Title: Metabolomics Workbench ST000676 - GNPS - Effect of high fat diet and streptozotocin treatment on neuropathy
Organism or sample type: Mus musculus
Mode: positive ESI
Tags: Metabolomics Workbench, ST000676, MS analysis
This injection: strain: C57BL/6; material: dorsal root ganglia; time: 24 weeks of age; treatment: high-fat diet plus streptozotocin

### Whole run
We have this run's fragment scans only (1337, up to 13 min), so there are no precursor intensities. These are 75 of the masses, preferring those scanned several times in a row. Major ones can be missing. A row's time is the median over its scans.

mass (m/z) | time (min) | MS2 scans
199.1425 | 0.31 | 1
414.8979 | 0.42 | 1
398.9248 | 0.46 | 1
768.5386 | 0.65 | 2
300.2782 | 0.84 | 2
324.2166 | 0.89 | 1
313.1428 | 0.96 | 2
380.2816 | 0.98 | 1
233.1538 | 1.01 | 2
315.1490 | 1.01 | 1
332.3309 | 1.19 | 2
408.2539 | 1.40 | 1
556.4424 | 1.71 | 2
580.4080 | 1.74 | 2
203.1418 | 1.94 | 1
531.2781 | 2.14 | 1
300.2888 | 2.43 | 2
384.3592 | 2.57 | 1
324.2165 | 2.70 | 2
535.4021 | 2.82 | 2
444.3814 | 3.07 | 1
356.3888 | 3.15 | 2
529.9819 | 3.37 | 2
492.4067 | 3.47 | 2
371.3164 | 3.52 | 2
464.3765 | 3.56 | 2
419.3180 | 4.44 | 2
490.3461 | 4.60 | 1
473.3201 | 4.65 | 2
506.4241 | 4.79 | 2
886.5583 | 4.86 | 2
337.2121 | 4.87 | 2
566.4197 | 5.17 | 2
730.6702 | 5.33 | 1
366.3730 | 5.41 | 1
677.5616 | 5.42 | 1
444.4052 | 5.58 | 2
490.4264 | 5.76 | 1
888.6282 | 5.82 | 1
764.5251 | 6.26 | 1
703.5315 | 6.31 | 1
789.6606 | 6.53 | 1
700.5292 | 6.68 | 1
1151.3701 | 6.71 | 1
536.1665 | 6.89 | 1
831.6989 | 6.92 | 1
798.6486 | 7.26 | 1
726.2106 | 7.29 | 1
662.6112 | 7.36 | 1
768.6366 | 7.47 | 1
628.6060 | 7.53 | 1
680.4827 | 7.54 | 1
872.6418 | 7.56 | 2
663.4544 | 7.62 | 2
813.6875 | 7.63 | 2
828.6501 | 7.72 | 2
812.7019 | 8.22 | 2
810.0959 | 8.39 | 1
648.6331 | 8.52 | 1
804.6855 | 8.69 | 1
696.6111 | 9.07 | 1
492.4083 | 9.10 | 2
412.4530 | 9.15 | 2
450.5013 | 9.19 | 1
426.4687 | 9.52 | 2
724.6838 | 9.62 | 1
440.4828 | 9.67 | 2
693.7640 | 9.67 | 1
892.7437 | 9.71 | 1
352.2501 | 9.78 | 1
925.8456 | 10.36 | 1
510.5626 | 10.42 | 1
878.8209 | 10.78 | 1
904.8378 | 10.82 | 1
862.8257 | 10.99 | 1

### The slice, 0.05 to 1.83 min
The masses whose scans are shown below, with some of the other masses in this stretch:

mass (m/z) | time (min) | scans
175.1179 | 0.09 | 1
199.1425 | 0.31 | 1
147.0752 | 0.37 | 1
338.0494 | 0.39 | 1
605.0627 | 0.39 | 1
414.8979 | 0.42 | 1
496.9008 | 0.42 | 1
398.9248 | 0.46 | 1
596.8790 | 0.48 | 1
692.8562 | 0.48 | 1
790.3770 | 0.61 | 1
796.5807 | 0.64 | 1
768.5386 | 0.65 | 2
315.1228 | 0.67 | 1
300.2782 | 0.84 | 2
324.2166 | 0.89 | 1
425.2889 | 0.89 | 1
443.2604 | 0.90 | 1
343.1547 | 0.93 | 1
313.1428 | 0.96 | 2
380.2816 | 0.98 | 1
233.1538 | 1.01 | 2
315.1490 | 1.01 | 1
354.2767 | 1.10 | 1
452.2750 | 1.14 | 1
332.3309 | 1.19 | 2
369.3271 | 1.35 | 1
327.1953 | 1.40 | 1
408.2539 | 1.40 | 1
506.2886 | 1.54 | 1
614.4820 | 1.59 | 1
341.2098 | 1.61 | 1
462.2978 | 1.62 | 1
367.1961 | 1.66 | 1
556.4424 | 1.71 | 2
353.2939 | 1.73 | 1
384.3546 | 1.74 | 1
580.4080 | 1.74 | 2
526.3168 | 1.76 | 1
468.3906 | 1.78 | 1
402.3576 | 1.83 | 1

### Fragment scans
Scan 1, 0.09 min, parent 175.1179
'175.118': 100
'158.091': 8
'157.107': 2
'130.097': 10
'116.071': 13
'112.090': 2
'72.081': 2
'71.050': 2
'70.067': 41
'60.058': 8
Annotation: Composition C6H15N4O2+; not identified further.

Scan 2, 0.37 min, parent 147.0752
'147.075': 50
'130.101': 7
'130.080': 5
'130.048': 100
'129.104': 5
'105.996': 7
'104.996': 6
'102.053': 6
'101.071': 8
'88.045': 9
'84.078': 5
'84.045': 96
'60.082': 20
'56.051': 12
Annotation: Precursor loses NH3 to 130.048. Low-mass fragments fit 101.071 C4H9N2O+, 84.045 C4H6NO+. Commonly read as 84.045 (glutamate or glutamine fragment), though other structures fit. Formula: undetermined. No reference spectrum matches.

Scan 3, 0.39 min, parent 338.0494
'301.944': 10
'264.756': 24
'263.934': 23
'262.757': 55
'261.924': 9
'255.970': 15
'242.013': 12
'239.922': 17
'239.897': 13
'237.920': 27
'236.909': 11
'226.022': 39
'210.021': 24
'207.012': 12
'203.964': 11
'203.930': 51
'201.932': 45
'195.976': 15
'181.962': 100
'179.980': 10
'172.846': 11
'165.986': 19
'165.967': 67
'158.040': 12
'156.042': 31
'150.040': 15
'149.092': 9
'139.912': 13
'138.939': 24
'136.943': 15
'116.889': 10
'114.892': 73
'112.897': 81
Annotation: Reads as inorganic or metal-containing ion. This scan alone may not settle the call.

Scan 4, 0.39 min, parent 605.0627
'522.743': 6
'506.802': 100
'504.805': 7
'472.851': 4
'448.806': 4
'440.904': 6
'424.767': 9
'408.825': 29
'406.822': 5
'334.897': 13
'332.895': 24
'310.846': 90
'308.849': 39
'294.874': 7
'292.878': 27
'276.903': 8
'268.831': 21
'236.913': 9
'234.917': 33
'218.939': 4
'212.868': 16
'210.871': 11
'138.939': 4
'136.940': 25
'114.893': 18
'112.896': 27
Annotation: Reads as inorganic or metal-containing ion.

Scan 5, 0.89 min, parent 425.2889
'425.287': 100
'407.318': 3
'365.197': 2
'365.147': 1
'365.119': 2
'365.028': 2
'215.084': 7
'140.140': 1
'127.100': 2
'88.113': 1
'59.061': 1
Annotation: Tentative composition C22H42NaO6+. This ion alone may not settle the call.

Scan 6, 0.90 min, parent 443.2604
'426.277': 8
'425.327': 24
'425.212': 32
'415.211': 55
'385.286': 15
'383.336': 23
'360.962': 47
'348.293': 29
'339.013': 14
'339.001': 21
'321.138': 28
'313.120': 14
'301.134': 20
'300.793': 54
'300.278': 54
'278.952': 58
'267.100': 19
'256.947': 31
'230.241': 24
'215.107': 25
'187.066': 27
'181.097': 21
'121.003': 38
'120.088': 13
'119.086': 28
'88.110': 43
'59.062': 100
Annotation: Low-mass fragments fit 119.086 C9H11+, 59.062 C2H7N2+. Formula: undetermined. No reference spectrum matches.

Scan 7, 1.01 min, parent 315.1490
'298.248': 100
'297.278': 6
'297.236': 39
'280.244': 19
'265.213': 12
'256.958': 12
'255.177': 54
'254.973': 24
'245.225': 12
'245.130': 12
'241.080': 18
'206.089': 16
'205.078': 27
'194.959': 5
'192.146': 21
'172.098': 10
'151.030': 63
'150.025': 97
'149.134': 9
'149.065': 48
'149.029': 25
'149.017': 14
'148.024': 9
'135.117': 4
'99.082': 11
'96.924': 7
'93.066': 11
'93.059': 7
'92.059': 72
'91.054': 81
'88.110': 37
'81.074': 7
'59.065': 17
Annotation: Low-mass fragments fit 149.134 C11H17+, 91.054 C7H7+. Commonly read as 91.054 (benzyl or tropylium), though other structures fit. Formula: undetermined. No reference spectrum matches.

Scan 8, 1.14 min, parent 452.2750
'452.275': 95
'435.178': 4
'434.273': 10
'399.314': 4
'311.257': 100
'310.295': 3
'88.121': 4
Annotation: Tentative composition C21H43NO7P+. This scan alone may not settle the call.
Peak assignments:
  452.275 C21H43NO7P+ precursor
  311.257 C19H35O3+

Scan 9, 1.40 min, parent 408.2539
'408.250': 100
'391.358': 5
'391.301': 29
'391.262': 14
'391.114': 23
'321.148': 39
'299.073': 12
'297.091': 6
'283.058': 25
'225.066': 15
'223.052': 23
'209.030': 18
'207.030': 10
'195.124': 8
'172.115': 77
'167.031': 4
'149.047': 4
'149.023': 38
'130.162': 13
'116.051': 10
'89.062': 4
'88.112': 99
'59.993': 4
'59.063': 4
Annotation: Low-mass fragments fit 116.051 C8H6N+, 88.112 C5H14N+. Formula: undetermined. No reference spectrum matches.

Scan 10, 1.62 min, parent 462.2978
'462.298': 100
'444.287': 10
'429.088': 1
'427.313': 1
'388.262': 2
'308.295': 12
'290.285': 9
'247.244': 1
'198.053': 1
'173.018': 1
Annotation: Precursor loses H2O to 444.287. Candidate ion formulas, none certain: C23H45NO6P+ 0.76. If right, neutral C23H44NO6P, [M+H]+. If C23H45NO6P+: fragment formulas: 444.287 C23H43NO5P+, 388.262 C20H39NO4P+, 308.295 C20H38NO+, 290.285 C20H36N+, 198.053 C5H13NO5P+. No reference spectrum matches.

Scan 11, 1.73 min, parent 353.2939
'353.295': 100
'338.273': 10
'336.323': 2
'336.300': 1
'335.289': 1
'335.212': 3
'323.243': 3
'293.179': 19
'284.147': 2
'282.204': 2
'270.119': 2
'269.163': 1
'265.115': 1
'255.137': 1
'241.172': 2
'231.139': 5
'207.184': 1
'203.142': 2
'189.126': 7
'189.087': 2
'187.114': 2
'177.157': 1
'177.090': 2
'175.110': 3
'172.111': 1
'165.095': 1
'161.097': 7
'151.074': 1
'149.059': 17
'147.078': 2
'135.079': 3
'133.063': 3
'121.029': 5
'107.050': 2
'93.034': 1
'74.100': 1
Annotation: Low-mass fragments fit 107.050 C7H7O+, 93.034 C6H5O+. Formula: undetermined. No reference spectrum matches.

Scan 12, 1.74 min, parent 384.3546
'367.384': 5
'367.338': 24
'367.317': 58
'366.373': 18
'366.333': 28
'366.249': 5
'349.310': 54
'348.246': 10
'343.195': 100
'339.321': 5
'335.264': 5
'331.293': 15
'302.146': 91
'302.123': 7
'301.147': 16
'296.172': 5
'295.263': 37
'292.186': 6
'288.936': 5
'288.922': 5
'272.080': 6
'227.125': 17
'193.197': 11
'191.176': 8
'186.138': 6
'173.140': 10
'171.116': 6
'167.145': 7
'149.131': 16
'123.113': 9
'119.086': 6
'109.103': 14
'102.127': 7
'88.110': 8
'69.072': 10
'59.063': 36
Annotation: Low-mass fragments fit 119.086 C9H11+, 102.127 C6H16N+. Formula: undetermined. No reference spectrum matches.

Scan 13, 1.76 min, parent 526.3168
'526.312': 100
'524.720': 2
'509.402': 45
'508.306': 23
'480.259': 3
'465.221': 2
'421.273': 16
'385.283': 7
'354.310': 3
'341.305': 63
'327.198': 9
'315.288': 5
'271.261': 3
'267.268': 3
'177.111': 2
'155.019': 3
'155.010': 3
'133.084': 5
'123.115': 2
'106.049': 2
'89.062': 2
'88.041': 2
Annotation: A weak lead: LPS 18:0, C24H48NO9P, [M+H]+.
Peak assignments:
  526.312 C24H49NO9P+ precursor
  508.306 C24H47NO8P+
  421.273 C21H42O6P+
  341.305 C21H41O3+
  315.288 C19H39O3+
  271.261 C17H35O2+
  267.268 C18H35O+
  155.010 C3H8O5P+

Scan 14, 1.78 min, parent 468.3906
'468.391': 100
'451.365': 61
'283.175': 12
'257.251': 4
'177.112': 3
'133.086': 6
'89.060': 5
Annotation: C24H54NO7+; most likely C24H50O7 as [M+NH4]+. No structure assigned. Class: Organooxygen compounds.
Peak assignments:
  468.391 C24H54NO7+ precursor
  451.365 C24H51O7+
  283.175 C12H27O7+
Candidates for C24H50O7 [M+NH4]+, with the chance of each:
  Hexaethylene glycol monododecyl ether, CCCCCCCCCCCCOCCOCCOCCOCCOCCOCCO: 45%
  CCCCCCCCCCC(C)OCCOCCOCCOCCOCCOCCO (in silico): 4%
  CCCCCCCC(CCCC)OCCOCCOCCOCCOCCOCCO: 3%
  other: 48%

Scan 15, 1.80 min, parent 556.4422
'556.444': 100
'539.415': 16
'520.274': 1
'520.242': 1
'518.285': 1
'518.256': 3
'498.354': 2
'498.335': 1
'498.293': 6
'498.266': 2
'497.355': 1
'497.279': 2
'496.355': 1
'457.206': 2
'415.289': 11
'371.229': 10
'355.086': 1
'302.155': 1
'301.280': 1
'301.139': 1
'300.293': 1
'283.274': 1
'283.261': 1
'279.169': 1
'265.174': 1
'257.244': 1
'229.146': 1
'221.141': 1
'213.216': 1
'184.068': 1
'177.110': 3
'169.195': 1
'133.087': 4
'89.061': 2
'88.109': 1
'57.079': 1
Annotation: [M+NH4]+ of C28H58O9; a weak lead is Octaethylene glycol monododecyl ether, CCCCCCCCCCCCOCCOCCOCCOCCOCCOCCOCCOCCO or something close to it. Class: Organooxygen compounds.
Peak assignments:
  556.444 C28H62NO9+ precursor
  539.415 C28H59O9+
  371.229 C16H35O9+
  283.261 C18H35O2+
  169.195 C12H25+
  133.087 C6H13O3+
  89.061 C4H9O2+

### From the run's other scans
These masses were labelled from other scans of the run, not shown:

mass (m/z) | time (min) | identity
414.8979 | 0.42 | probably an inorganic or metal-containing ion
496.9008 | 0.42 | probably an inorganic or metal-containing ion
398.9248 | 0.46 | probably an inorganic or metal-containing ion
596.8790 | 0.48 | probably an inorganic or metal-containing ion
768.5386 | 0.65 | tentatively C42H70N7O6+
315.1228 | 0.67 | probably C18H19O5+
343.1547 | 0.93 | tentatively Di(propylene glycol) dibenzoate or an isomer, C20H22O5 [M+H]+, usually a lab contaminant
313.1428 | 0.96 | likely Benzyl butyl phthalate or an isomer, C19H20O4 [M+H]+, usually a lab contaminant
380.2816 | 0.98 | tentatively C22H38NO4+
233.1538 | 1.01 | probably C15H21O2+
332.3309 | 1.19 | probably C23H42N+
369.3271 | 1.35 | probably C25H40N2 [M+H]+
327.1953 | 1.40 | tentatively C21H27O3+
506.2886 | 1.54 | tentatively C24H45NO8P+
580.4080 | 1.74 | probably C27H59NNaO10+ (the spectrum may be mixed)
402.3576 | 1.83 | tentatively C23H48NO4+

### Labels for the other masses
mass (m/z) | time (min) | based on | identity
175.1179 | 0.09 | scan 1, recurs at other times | probably C6H15N4O2+ (perhaps background, or a peak's tail)
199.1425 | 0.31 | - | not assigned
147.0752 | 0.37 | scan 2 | not assigned
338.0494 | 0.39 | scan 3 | probably an inorganic or metal-containing ion
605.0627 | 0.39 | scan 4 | probably an inorganic or metal-containing ion
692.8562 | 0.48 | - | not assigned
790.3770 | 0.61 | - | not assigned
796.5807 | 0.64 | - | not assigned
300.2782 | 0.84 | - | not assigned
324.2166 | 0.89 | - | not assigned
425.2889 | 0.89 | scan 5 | tentatively C22H42NaO6+
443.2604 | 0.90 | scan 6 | not assigned
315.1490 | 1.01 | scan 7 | not assigned
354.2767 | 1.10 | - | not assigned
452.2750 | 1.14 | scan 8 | tentatively C21H43NO7P+
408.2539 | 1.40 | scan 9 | not assigned
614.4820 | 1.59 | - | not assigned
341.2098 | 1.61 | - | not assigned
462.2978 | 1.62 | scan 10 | not assigned
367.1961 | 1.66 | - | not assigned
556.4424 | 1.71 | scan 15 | tentatively Octaethylene glycol monododecyl ether or an isomer, C28H58O9 [M+NH4]+, usually a lab contaminant
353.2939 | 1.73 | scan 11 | not assigned
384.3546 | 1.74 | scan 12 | not assigned
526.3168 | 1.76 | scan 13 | tentatively LPS 18:0, C24H48NO9P [M+H]+
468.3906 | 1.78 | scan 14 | probably C24H50O7 [M+NH4]+